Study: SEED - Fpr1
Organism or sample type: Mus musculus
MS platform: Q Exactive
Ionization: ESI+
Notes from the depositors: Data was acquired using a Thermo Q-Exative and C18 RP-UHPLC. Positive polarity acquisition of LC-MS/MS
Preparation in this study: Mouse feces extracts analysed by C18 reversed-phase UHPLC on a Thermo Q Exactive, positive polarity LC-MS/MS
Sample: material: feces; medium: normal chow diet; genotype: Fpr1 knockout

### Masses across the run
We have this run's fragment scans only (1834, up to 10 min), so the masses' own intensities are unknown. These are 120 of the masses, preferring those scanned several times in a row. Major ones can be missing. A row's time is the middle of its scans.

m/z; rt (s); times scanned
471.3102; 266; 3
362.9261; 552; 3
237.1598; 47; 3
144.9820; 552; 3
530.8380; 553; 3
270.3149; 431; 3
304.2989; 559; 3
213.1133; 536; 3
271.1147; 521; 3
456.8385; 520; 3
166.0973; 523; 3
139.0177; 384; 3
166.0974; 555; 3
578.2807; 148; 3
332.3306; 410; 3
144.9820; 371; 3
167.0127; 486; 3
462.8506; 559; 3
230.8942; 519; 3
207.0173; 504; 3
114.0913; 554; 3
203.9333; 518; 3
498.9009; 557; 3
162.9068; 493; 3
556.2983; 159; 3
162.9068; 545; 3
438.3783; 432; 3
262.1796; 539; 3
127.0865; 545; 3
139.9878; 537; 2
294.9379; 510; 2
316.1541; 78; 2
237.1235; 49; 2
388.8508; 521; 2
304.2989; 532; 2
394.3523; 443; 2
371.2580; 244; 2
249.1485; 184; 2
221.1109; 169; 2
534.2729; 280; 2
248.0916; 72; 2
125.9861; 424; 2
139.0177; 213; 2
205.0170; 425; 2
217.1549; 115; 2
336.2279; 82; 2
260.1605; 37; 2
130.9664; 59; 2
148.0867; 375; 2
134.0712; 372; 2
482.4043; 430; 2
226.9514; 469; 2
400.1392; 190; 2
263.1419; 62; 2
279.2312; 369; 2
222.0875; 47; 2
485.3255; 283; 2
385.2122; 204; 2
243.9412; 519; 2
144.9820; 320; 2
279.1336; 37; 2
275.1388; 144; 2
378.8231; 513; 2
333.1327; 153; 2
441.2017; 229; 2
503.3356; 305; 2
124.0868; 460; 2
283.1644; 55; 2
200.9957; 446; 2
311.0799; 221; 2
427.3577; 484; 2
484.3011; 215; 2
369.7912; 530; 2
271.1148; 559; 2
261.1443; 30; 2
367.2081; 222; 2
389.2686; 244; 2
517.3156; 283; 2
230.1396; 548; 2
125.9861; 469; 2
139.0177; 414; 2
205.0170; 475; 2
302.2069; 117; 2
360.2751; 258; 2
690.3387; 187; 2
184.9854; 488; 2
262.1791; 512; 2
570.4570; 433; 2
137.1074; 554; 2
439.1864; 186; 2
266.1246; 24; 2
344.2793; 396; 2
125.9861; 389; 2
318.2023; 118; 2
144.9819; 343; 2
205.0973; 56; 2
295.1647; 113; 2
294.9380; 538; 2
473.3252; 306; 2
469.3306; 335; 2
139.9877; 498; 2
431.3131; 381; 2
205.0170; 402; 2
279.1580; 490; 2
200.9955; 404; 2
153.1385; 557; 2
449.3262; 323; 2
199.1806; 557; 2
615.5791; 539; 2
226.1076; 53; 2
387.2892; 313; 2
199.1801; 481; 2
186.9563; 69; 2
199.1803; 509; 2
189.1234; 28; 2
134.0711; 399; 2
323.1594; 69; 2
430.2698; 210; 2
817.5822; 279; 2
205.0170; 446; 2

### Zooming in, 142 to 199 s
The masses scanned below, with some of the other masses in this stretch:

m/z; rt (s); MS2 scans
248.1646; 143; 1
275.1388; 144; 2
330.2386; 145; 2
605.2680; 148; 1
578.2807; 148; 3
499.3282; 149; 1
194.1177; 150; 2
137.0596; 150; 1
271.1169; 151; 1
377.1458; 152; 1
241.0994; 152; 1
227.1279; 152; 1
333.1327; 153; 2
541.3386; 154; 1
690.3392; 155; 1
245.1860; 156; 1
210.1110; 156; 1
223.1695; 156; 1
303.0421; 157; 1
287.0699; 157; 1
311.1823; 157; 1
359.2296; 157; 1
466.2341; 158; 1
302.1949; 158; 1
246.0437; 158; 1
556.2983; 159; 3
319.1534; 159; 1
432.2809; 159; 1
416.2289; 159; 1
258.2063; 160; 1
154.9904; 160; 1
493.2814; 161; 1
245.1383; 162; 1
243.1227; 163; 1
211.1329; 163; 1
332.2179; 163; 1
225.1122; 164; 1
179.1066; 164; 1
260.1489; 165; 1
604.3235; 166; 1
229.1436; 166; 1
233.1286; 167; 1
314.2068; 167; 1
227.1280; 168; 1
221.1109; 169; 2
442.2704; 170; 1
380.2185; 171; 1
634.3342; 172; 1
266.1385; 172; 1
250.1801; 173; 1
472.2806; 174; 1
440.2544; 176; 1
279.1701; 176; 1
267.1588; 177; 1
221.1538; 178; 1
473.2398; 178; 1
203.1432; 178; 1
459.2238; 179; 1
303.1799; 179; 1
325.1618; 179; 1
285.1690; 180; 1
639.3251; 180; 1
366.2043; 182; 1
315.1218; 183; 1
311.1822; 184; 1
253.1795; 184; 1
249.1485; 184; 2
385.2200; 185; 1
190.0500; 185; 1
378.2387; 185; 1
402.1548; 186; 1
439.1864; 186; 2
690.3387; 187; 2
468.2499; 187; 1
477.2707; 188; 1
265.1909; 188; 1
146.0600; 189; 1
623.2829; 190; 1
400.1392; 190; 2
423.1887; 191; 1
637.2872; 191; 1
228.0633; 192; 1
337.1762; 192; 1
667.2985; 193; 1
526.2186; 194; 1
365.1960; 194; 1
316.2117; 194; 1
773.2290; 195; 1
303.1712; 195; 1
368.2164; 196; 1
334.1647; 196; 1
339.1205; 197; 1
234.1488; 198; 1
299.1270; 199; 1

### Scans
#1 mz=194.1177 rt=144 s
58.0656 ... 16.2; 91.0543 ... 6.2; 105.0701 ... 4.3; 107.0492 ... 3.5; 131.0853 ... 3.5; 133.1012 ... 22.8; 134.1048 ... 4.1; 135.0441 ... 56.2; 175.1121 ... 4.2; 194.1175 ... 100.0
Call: The ion is C11H16NO2+.
Peaks:
- m/z 194.1175 C11H16NO2+ (precursor)
- m/z 135.0441 C8H7O2+ (C3H9N lost)
- m/z 133.1012 C10H13+ (CH3NO2 lost)
- m/z 131.0853 C10H11+ (CH5NO2 lost)
- m/z 107.0492 C7H7O+ (C4H9NO lost)
- m/z 105.0701 C8H9+ (C3H7NO2 lost)
- m/z 91.0543 C7H7+ (C4H9NO2 lost)
- m/z 58.0656 C3H8N+ (C8H8O2 lost)

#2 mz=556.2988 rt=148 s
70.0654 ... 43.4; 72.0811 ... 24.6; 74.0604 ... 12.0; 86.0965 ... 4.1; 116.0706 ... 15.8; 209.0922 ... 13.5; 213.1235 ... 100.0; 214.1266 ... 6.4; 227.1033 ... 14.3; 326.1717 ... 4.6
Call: Likely formula C25H41N5O9 ([M+H]+, ion C25H42N5O9+). Class: Polypeptides.
Peaks:
- m/z 326.1717 C15H24N3O5+
- m/z 227.1033 C10H15N2O4+
- m/z 213.1235 C10H17N2O3+
- m/z 209.0922 C10H13N2O3+
- m/z 116.0706 C5H10NO2+
- m/z 86.0965 C5H12N+
- m/z 74.0604 C3H8NO+
- m/z 72.0811 C4H10N+
- m/z 70.0654 C4H8N+
Chance of each structure for C25H41N5O9 [M+H]+:
- CC(=O)NC(C(=O)NC(C(=O)NC(C(=O)N1CCCC1C(=O)N1CCCC1C(=O)O)C(C)C)C(C)O)C(C)O (in silico) 0.20
- other 0.80

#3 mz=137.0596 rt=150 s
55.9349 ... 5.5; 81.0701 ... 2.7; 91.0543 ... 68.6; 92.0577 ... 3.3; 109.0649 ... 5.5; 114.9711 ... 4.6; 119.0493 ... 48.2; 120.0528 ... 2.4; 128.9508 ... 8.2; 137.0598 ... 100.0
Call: [M+H]+ of Phenylacetic acid (C8H8O2); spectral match. O=C(O)Cc1ccccc1.
Peaks:
- m/z 137.0598 C8H9O2+ (precursor)
- m/z 119.0493 C8H7O+ (H2O lost)
- m/z 109.0649 C7H9O+ (CO lost)
- m/z 91.0543 C7H7+ benzyl/tropylium
- m/z 81.0701 C6H9+ (C2O2 lost)

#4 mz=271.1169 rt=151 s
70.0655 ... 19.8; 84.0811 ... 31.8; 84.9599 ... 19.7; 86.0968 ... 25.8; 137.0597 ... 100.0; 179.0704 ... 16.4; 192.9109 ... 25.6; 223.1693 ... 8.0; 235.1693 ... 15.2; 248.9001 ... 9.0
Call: Fragments with one fitting formula: 86.0968 C5H12N+, 84.0811 C5H10N+, 70.0655 C4H8N+. Formula: undetermined. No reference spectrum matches.

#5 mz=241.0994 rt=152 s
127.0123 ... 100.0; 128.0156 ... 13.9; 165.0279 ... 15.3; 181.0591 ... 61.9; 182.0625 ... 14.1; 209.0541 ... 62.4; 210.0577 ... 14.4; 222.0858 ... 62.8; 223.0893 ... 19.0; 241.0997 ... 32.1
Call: Formula: undetermined. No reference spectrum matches.

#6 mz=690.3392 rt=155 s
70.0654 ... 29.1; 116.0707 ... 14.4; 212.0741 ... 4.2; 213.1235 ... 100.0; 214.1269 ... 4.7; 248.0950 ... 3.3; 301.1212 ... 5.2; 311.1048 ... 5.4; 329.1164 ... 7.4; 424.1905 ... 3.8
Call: Likely formula C30H51N5O11S ([M+H]+, ion C30H52N5O11S+).
Peaks:
- m/z 213.1235 C10H17N2O3+
- m/z 212.0741 C10H14NO2S+
- m/z 116.0707 C5H10NO2+
- m/z 70.0654 C4H8N+
Chance of each structure for C30H51N5O11S [M+H]+:
- CSCCC(NCC(=O)C(O)C(O)C(O)CO)C(=O)NC(C)C(=O)NC(CC(C)C)C(=O)N1CCCC1C(=O)N1CCCC1C(=O)O (in silico) 0.20
- other 0.80

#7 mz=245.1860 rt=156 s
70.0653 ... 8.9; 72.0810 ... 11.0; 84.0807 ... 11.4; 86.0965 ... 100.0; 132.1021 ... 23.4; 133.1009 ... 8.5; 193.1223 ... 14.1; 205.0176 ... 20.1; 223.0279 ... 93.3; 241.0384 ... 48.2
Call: [M+H]+ of C12H24N2O3; a weak lead is H-Leu-Ile-OH, CCC(C)C(NC(=O)C(N)CC(C)C)C(=O)O or something close to it. Some main peaks are unassigned, so the spectrum may be mixed.

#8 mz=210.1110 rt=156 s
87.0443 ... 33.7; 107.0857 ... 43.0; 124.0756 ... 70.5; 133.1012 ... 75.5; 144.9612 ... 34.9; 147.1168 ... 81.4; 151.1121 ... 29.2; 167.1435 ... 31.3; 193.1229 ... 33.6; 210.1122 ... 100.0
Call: Likely formula C11H15NO3 ([M+H]+, ion C11H16NO3+).
Peaks:
- m/z 210.1122 C11H16NO3+ (precursor)
- m/z 151.1121 C10H15O+ (CHNO2 lost)
- m/z 133.1012 C10H13+ (CH3NO3 lost)
- m/z 124.0756 C7H10NO+ (C4H6O2 lost)
- m/z 107.0857 C8H11+ (C3H5NO3 lost)
- m/z 87.0443 C4H7O2+ (C7H9NO lost)

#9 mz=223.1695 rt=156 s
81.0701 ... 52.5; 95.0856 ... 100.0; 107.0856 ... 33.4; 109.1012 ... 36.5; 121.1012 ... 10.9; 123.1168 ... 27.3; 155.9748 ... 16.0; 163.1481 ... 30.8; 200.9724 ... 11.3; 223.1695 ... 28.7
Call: Likely formula C14H22O2 ([M+H]+, ion C14H23O2+).
Peaks:
- m/z 223.1695 C14H23O2+ (precursor)
- m/z 163.1481 C12H19+ (C2H4O2 lost)
- m/z 123.1168 C9H15+ (C5H8O2 lost)
- m/z 121.1012 C9H13+ (C5H10O2 lost)
- m/z 109.1012 C8H13+ (C6H10O2 lost)
- m/z 107.0856 C8H11+ (C6H12O2 lost)
- m/z 95.0856 C7H11+ (C7H12O2 lost)
- m/z 81.0701 C6H9+ (C8H14O2 lost)

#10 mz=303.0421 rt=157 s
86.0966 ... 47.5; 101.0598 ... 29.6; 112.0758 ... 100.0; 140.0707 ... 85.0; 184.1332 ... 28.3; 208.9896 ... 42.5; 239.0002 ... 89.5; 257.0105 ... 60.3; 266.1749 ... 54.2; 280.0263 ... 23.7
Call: Likely iron adduct ion: FeC13H15N2O3+. This scan alone may not settle the call.

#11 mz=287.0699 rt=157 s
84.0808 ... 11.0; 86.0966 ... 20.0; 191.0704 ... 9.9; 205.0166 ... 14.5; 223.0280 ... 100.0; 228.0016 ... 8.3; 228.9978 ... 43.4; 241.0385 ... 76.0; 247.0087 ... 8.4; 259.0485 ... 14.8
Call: Fragments with one fitting formula: 86.0966 C5H12N+, 84.0808 C5H10N+. Formula: undetermined. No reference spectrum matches.

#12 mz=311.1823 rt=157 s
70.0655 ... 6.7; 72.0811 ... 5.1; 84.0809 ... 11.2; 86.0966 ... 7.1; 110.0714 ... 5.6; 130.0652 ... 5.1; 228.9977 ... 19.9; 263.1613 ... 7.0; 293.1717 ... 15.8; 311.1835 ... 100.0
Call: Losses from the precursor: H2O to 293.1717. Fragments with one fitting formula: 110.0714 C5H8N3+, 86.0966 C5H12N+, 84.0809 C5H10N+, 72.0811 C4H10N+, 70.0655 C4H8N+. Formula: undetermined. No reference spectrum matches.

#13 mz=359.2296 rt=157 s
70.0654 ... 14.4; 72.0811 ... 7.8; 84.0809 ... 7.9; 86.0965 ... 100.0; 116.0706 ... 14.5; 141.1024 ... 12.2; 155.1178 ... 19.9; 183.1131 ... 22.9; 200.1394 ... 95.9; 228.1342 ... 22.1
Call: [M+H]+ of C16H30N4O5; a weak lead is Asn-Leu-Ile, CCC(C)C(NC(=O)C(CC(C)C)NC(=O)C(N)CC(N)=O)C(=O)O or something close to it. Class: Polypeptides.
Peaks:
- m/z 228.1342 C10H18N3O3+ (C6H13NO2 lost)
- m/z 200.1394 C9H18N3O2+ (C7H13NO3 lost)
- m/z 183.1131 C9H15N2O2+ (C7H16N2O3 lost)
- m/z 155.1178 C8H15N2O+
- m/z 141.1024 C7H13N2O+
- m/z 116.0706 C5H10NO2+
- m/z 86.0965 C5H12N+
- m/z 84.0809 C5H10N+
- m/z 72.0811 C4H10N+
- m/z 70.0654 C4H8N+

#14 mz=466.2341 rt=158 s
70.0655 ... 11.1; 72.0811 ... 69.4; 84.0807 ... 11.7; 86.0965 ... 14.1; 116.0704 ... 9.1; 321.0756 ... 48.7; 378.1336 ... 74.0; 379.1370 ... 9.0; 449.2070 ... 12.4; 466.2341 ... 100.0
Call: Losses from the precursor: NH3 to 449.2070. Formula candidates: C26H32N3O5+ 0.55; C21H37N3NaO5S+ 0.12. Under C26H32N3O5+: assigned product ions: 449.2070 C26H29N2O5+, 378.1336 C22H20NO5+, 321.0756 C19H13O5+, 116.0704 C5H10NO2+, 86.0965 C5H12N+, 84.0807 C5H10N+, 72.0811 C4H10N+, 70.0655 C4H8N+. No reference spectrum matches.

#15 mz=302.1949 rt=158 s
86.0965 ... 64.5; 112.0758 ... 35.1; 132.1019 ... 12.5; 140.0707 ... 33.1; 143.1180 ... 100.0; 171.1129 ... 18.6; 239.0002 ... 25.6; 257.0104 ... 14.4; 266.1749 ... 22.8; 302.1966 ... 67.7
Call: Likely formula C15H27NO5 ([M+H]+, ion C15H28NO5+). This scan alone may not settle the call.
Peaks:
- m/z 302.1966 C15H28NO5+ (precursor)
- m/z 266.1749 C15H24NO3+ (2 H2O lost)
- m/z 140.0707 C7H10NO2+ (C8H18O3 lost)
- m/z 132.1019 C6H14NO2+ (C9H14O3 lost)
- m/z 112.0758 C6H10NO+ (C9H18O4 lost)
- m/z 86.0965 C5H12N+

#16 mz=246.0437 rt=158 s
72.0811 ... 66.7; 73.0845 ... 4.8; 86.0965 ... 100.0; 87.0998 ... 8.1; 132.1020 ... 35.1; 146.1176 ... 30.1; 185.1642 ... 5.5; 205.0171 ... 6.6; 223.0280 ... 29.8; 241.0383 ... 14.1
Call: Fragments with one fitting formula: 72.0811 C4H10N+. Formula: undetermined. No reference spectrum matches.

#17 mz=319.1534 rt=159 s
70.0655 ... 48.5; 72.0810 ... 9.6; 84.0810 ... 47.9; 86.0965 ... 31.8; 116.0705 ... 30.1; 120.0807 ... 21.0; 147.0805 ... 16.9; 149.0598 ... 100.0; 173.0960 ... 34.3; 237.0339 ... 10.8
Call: Losses from the precursor: C6H10O4 to 173.0960. Fragments with one fitting formula: 120.0807 C8H10N+, 116.0705 C5H10NO2+, 86.0965 C5H12N+, 84.0810 C5H10N+, 72.0810 C4H10N+, 70.0655 C4H8N+. Formula: undetermined. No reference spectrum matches.

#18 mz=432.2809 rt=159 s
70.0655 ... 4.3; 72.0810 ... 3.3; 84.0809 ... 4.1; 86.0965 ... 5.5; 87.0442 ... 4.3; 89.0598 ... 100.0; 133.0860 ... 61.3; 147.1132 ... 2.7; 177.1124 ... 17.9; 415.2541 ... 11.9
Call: [M+NH4]+ of C18H38O10, probably Nonaethylene glycol, OCCOCCOCCOCCOCCOCCOCCOCCOCCO. Class: Organooxygen compounds.
Peaks:
- m/z 415.2541 C18H39O10+ (NH3 lost)
- m/z 177.1124 C8H17O4+ (piece *CCOCCOCCOCCO)
- m/z 133.0860 C6H13O3+ (piece *CCOCCOCCO)
- m/z 89.0598 C4H9O2+ (piece *CCOCCO)
- m/z 87.0442 C4H7O2+
Chance of each structure for C18H38O10 [M+NH4]+:
- Nonaethylene glycol, OCCOCCOCCOCCOCCOCCOCCOCCOCCO 0.87
- other 0.13

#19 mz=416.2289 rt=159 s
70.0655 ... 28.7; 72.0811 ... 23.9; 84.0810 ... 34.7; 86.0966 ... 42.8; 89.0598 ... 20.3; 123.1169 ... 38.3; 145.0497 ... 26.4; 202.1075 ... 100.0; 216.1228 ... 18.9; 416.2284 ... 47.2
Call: Likely formula C20H33NO8 ([M+H]+, ion C20H34NO8+). This scan alone may not settle the call.
Peaks:
- m/z 416.2284 C20H34NO8+ (precursor)
- m/z 216.1228 C10H18NO4+
- m/z 202.1075 C9H16NO4+
- m/z 145.0497 C6H9O4+
- m/z 123.1169 C9H15+
- m/z 89.0598 C4H9O2+
- m/z 86.0966 C5H12N+
- m/z 84.0810 C5H10N+
- m/z 72.0811 C4H10N+
- m/z 70.0655 C4H8N+

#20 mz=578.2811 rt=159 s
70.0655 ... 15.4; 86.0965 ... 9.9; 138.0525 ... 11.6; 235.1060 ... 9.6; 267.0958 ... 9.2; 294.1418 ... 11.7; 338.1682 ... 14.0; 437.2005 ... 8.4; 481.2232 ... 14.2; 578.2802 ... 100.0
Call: Likely formula C25H41N5O9 ([M+Na]+, ion C25H41N5NaO9+).
Peaks:
- m/z 578.2802 C25H41N5NaO9+ (precursor)
- m/z 437.2005 C18H30N4NaO7+ (C7H11NO2 lost)
- m/z 267.0958 C10H16N2NaO5+
- m/z 235.1060 C10H16N2NaO3+
- m/z 138.0525 C5H9NNaO2+
- m/z 86.0965 C5H12N+
- m/z 70.0655 C4H8N+

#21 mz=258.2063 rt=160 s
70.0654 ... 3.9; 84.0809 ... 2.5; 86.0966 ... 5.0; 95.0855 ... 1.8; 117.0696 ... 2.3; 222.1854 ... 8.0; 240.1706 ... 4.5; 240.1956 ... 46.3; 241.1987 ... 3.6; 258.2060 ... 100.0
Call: Likely formula C14H27NO3 ([M+H]+, ion C14H28NO3+).
Peaks:
- m/z 258.2060 C14H28NO3+ (precursor)
- m/z 240.1956 C14H26NO2+ (H2O lost)
- m/z 222.1854 C14H24NO+ (2 H2O lost)
- m/z 117.0696 C9H9+
- m/z 86.0966 C5H12N+ (C9H16O3 lost)
- m/z 84.0809 C5H10N+ (C9H18O3 lost)
- m/z 70.0654 C4H8N+ (C10H20O3 lost)
Chance of each structure for C14H27NO3 [M+H]+:
- CC1NC(CCCCCCCC(=O)O)CCC1O 0.13
- other 0.87

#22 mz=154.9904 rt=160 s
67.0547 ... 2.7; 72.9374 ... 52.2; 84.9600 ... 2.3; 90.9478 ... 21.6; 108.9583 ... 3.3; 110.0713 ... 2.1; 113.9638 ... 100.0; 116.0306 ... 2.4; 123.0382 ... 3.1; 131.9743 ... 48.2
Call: Reads as inorganic or metal-containing ion.

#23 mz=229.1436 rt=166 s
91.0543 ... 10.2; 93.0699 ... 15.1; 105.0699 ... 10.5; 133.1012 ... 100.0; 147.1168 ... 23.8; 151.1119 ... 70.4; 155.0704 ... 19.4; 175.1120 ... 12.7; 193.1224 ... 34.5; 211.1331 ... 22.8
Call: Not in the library, but it fragments like 12-hydroxyjasmonic acid (O=C(O)CC1CCC(=O)C1CC=CCCO) offset by +2.0157 = +H2. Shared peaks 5, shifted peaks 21. Likely C12H20O4, observed as [M+H]+. The scaffold is a hypothesis.
Peaks:
- m/z 211.1331 C12H19O3+ (H2O lost)
- m/z 193.1224 C12H17O2+ (2 H2O lost)
- m/z 175.1120 C12H15O+ (3 H2O lost)
- m/z 155.0704 C8H11O3+ (C4H10O lost)
- m/z 151.1119 C10H15O+ (C2H6O3 lost)
- m/z 147.1168 C11H15+
- m/z 133.1012 C10H13+
- m/z 105.0699 C8H9+
- m/z 93.0699 C7H9+ (C5H12O4 lost)
- m/z 91.0543 C7H7+

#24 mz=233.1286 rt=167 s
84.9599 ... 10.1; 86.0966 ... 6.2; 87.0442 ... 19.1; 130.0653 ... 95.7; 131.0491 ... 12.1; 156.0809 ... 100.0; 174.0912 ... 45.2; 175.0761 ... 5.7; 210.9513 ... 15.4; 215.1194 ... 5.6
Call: The ion is C13H17N2O2+.
Peaks:
- m/z 175.0761 C11H11O2+ (C2H6N2 lost)
- m/z 174.0912 C11H12NO+ (C2H5NO lost)
- m/z 156.0809 C11H10N+ (C2H7NO2 lost)
- m/z 131.0491 C9H7O+ (C4H10N2O lost)
- m/z 130.0653 C9H8N+ (C4H9NO2 lost)
- m/z 87.0442 C4H7O2+ (C9H10N2 lost)
- m/z 86.0966 C5H12N+ (C8H5NO2 lost)
Chance of each structure for C13H16N2O2 [M+H]+:
- N-acetyl-l-tryptophanol, CC(=O)NC(CO)Cc1c[nH]c2ccccc12 0.15
- other 0.85

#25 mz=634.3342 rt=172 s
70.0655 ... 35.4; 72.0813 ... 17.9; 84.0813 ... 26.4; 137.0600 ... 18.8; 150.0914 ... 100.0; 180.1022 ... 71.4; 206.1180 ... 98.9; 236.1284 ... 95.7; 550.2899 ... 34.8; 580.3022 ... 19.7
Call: Losses from the precursor: 3 H2O to 580.3022. Formula candidates: C30H53NO11P+ 0.75; C35H49NNaO8+ 0.16. Top candidate: [M+H]+ of C30H52NO11P. Under C30H53NO11P+: assigned ions: 580.3022 C30H47NO8P+, 236.1284 C13H18NO3+, 206.1180 C12H16NO2+, 180.1022 C10H14NO2+, 150.0914 C9H12NO+, 137.0600 C8H9O2+, 84.0813 C5H10N+, 72.0813 C4H10N+, 70.0655 C4H8N+. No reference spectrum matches.

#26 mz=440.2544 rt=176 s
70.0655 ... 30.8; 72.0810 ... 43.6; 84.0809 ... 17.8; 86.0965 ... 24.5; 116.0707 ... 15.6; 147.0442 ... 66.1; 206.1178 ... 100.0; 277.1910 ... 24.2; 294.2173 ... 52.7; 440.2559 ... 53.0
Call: Likely formula C25H33N3O4 ([M+H]+, ion C25H34N3O4+).
Peaks:
- m/z 440.2559 C25H34N3O4+ (precursor)
- m/z 294.2173 C16H28N3O2+ (C9H6O2 lost)
- m/z 277.1910 C16H25N2O2+ (C9H9NO2 lost)
- m/z 206.1178 C12H16NO2+
- m/z 147.0442 C9H7O2+
- m/z 116.0707 C5H10NO2+
- m/z 86.0965 C5H12N+
- m/z 84.0809 C5H10N+
- m/z 72.0810 C4H10N+
- m/z 70.0655 C4H8N+
Chance of each structure for C25H33N3O4 [M+H]+:
- O=C(C=Cc1ccc(O)cc1)NCCCCNCCCNC(=O)CCc1ccc(O)cc1 (in silico) 0.06
- NCCCCN(CCCNC(=O)CCc1ccc(O)cc1)C(=O)C=Cc1ccc(O)cc1 (in silico) 0.04
- other 0.90

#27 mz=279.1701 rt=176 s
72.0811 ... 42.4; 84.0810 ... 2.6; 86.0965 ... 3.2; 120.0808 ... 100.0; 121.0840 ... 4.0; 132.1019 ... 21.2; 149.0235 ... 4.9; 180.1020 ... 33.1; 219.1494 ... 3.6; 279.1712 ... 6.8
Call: Likely formula C15H22N2O3 ([M+H]+, ion C15H23N2O3+). Class: Carboxylic acids and derivatives.
Peaks:
- m/z 279.1712 C15H23N2O3+ (precursor)
- m/z 180.1020 C10H14NO2+ (C5H9NO lost)
- m/z 149.0235 C8H5O3+ (C7H18N2 lost)
- m/z 132.1019 C6H14NO2+ (C9H9NO lost)
- m/z 120.0808 C8H10N+ (C7H13NO3 lost)
- m/z 72.0811 C4H10N+

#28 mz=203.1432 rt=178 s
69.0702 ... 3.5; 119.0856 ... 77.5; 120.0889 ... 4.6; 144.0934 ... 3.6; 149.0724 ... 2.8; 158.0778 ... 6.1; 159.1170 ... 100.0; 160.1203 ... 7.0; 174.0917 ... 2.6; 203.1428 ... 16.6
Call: The ion is C14H19O+. May be an in-source fragment.
Peaks:
- m/z 203.1428 C14H19O+ (precursor)
- m/z 159.1170 C12H15+ (C2H4O lost)
- m/z 119.0856 C9H11+ (C5H8O lost)

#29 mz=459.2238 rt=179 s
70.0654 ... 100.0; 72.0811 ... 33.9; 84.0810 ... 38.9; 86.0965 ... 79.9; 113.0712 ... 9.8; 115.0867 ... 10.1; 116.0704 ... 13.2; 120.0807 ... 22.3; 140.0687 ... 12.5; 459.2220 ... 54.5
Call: Tentative composition C23H31N4O6+. This spectrum alone may not be enough to confirm it.
Peaks:
- m/z 459.2220 C23H31N4O6+ (precursor)
- m/z 140.0687 C5H8N4O+•
- m/z 120.0807 C8H10N+
- m/z 116.0704 C5H10NO2+
- m/z 115.0867 C5H11N2O+
- m/z 113.0712 C5H9N2O+
- m/z 86.0965 C5H12N+
- m/z 84.0810 C5H10N+
- m/z 72.0811 C4H10N+
- m/z 70.0654 C4H8N+
Chance of each structure for C23H30N4O6 [M+H]+:
- CC(=O)NCC(=O)N1CCCC1C(=O)NC(Cc1ccccc1)C(=O)N1CCCC1C(=O)O (in silico) 0.10
- other 0.90

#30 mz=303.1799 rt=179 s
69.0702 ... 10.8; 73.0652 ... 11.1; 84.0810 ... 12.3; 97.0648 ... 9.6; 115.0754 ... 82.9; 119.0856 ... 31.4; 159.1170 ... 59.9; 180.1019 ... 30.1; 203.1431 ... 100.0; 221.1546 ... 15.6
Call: Fragments with one fitting formula: 115.0754 C6H11O2+, 97.0648 C6H9O+, 84.0810 C5H10N+, 73.0652 C4H9O+, 69.0702 C5H9+. Formula: undetermined. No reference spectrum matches.

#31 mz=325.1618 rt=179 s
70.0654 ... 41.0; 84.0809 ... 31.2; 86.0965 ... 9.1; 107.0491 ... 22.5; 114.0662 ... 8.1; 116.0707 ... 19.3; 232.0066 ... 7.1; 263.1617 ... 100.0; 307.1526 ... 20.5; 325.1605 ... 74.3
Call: Losses from the precursor: H2O to 307.1526. Formula candidates: C13H21N6O4+ 0.80. Top candidate: [M+H]+ of C13H20N6O4. Under C13H21N6O4+: assigned ions: 307.1526 C13H19N6O3+, 263.1617 C12H19N6O+, 116.0707 C5H10NO2+, 114.0662 C4H8N3O+, 107.0491 C7H7O+, 86.0965 C5H12N+, 84.0809 C5H10N+, 70.0654 C4H8N+. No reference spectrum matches.

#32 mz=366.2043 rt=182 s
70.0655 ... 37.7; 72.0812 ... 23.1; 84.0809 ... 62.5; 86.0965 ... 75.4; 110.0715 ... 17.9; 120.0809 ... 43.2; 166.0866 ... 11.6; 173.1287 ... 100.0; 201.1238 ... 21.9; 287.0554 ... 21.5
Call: Fragments with one fitting formula: 173.1287 C8H17N2O2+, 120.0809 C8H10N+, 86.0965 C5H12N+, 84.0809 C5H10N+, 72.0812 C4H10N+, 70.0655 C4H8N+. Formula candidates: C15H32N3O5S+ 0.42. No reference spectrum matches.

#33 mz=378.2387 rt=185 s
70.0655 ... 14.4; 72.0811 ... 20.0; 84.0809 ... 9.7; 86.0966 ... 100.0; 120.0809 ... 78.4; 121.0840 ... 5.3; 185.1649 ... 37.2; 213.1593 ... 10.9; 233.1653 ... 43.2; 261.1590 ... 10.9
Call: Likely formula C20H31N3O4 ([M+H]+, ion C20H32N3O4+).
Peaks:
- m/z 261.1590 C15H21N2O2+ (C5H11NO2 lost)
- m/z 233.1653 C14H21N2O+ (C6H11NO3 lost)
- m/z 213.1593 C11H21N2O2+ (C9H11NO2 lost)
- m/z 185.1649 C10H21N2O+ (C10H11NO3 lost)
- m/z 120.0809 C8H10N+
- m/z 86.0966 C5H12N+
- m/z 84.0809 C5H10N+
- m/z 72.0811 C4H10N+
- m/z 70.0655 C4H8N+
Chance of each structure for C20H31N3O4 [M+H]+:
- Ile-Phe-Val, CCC(C)C(N)C(=O)NC(Cc1ccccc1)C(=O)NC(C(=O)O)C(C)C 0.23
- Leu-Phe-Val, CC(C)CC(N)C(=O)NC(Cc1ccccc1)C(=O)NC(C(=O)O)C(C)C 0.05
- Leu-Val-Phe, CC(C)CC(N)C(=O)NC(C(=O)NC(Cc1ccccc1)C(=O)O)C(C)C 0.04
- other 0.68

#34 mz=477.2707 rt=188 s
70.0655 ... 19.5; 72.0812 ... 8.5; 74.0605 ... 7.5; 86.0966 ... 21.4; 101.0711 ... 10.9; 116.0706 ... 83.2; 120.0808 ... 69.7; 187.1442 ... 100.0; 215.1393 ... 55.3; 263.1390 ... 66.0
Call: Likely formula C24H36N4O6 ([M+H]+, ion C24H37N4O6+).
Peaks:
- m/z 263.1390 C14H19N2O3+
- m/z 215.1393 C10H19N2O3+
- m/z 187.1442 C9H19N2O2+
- m/z 120.0808 C8H10N+
- m/z 116.0706 C5H10NO2+
- m/z 101.0711 C4H9N2O+
- m/z 86.0966 C5H12N+
- m/z 74.0605 C3H8NO+
- m/z 72.0812 C4H10N+
- m/z 70.0655 C4H8N+
Chance of each structure for C24H36N4O6 [M+H]+:
- CCC(C)C(NC(=O)C(N)C(C)O)C(=O)NC(Cc1ccccc1)C(=O)N1CCCC1C(=O)O (in silico) 0.19
- CC(C)CC(NC(=O)C(N)C(C)O)C(=O)NC(Cc1ccccc1)C(=O)N1CCCC1C(=O)O (in silico) 0.03
- other 0.78

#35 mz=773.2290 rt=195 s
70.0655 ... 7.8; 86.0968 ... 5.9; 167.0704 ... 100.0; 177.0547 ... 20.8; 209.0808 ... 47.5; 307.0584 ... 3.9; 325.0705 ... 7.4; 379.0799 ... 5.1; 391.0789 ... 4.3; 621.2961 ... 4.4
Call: Likely formula C37H40O18 ([M+H]+, ion C37H41O18+). Class: Flavonoids.
Peaks:
- m/z 379.0799 C21H15O7+
- m/z 325.0705 C18H13O6+
- m/z 209.0808 C11H13O4+
- m/z 177.0547 C10H9O3+
- m/z 167.0704 C9H11O3+

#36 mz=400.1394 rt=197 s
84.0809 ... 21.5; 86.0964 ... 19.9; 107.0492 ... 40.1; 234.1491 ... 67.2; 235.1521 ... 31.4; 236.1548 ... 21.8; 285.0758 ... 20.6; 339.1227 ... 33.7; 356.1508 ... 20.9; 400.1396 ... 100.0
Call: Likely formula C21H21NO7 ([M+H]+, ion C21H22NO7+). Class: Flavonoids. This scan alone may not settle the call.
Peaks:
- m/z 400.1396 C21H22NO7+ (precursor)
- m/z 356.1508 C20H22NO5+ (CO2 lost)
- m/z 339.1227 C20H19O5+ (CH3NO2 lost)
- m/z 285.0758 C16H13O5+ (C5H9NO2 lost)
- m/z 107.0492 C7H7O+
- m/z 86.0964 C5H12N+
- m/z 84.0809 C5H10N+
Chance of each structure for C21H21NO7 [M+H]+:
- O=C1CC(c2ccc(O)cc2)Oc2cc(O)c(CN3CCCC3C(=O)O)c(O)c21 (in silico) 0.12
- other 0.88

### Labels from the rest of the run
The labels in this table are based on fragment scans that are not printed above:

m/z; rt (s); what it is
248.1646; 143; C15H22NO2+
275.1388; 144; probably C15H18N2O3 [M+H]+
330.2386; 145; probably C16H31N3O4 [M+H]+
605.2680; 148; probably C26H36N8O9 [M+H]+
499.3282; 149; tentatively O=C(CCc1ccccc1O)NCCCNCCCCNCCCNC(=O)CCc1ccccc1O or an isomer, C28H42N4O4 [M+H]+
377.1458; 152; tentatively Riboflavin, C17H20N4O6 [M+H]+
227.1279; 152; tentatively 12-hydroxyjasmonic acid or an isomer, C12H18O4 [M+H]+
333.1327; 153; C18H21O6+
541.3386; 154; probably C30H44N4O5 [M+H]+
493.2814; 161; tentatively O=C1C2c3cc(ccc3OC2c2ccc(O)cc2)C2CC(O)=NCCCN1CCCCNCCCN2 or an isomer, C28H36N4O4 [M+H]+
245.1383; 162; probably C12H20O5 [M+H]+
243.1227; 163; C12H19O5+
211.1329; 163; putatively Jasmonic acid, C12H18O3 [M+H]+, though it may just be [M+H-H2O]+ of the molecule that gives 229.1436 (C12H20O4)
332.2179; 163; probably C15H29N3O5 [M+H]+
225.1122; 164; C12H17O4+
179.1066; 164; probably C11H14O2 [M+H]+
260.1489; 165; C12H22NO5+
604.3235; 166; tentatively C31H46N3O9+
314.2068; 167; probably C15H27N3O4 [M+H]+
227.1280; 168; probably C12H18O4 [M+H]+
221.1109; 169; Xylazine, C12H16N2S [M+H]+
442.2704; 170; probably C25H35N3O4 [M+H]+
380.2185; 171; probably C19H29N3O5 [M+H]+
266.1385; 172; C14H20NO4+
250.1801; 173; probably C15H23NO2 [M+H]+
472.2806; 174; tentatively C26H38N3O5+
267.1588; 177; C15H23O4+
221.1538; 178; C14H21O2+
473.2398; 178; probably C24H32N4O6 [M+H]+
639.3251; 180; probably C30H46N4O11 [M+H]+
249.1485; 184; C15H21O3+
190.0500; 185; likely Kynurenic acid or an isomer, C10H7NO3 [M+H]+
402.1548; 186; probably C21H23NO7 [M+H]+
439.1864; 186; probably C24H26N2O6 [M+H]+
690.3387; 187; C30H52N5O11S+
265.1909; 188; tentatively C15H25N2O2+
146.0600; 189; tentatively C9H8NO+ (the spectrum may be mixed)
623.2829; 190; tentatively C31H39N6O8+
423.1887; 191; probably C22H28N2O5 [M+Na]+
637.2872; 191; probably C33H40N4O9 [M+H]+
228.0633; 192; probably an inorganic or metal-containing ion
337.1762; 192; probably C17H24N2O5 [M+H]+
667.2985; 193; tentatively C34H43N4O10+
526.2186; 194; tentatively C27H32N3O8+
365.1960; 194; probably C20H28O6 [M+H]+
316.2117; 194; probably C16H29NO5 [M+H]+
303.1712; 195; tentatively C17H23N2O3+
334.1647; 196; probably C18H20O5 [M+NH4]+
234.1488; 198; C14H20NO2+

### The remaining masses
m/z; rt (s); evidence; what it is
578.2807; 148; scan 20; probably C25H41N5O9 [M+Na]+
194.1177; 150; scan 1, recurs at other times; C11H16NO2+ (perhaps background, or a peak's tail)
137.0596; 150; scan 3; putatively Phenylacetic acid, C8H8O2 [M+H]+
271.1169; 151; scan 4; not assigned
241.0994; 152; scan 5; not assigned
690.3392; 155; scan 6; probably C30H51N5O11S [M+H]+
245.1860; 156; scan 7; tentatively H-Leu-Ile-OH or an isomer, C12H24N2O3 [M+H]+ (the spectrum may be mixed)
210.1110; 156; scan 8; probably C11H15NO3 [M+H]+
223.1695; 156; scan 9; probably C14H22O2 [M+H]+
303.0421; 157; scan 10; probably an iron adduct ion
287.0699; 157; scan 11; not assigned
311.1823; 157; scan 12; not assigned
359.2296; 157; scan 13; tentatively Asn-Leu-Ile or an isomer, C16H30N4O5 [M+H]+
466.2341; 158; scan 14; not assigned
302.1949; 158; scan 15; probably C15H27NO5 [M+H]+
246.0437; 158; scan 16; not assigned
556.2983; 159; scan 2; probably C25H41N5O9 [M+H]+
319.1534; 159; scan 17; not assigned
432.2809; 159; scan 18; likely Nonaethylene glycol, C18H38O10 [M+NH4]+, usually a lab contaminant
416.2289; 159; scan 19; probably C20H33NO8 [M+H]+
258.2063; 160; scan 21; probably C14H27NO3 [M+H]+
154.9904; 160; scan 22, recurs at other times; probably an inorganic or metal-containing ion (perhaps background, or a peak's tail)
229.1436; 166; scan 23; probably C12H20O4 [M+H]+
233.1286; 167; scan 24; C13H17N2O2+
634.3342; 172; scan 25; not assigned
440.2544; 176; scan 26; probably C25H33N3O4 [M+H]+
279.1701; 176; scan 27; probably C15H22N2O3 [M+H]+
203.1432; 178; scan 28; C14H19O+
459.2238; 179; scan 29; tentatively C23H31N4O6+
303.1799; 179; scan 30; not assigned
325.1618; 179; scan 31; not assigned
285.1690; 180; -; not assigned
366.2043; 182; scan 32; not assigned
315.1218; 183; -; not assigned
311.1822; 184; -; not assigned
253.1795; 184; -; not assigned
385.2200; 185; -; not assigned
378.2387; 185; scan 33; probably C20H31N3O4 [M+H]+
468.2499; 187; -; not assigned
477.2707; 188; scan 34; probably C24H36N4O6 [M+H]+
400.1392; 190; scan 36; probably C21H21NO7 [M+H]+
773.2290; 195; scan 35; probably C37H40O18 [M+H]+
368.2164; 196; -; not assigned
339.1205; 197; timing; probably [M+Na]+ of the molecule that gives 334.1647 (C18H20O5)
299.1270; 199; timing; probably [M+H-H2O]+ of the molecule that gives 334.1647 (C18H20O5)

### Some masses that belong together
- At 196 s, 3 masses probably come from one molecule, C18H20O5: 334.1647 [M+NH4]+, 339.1205 [M+Na]+ and 299.1270 [M+H-H2O]+.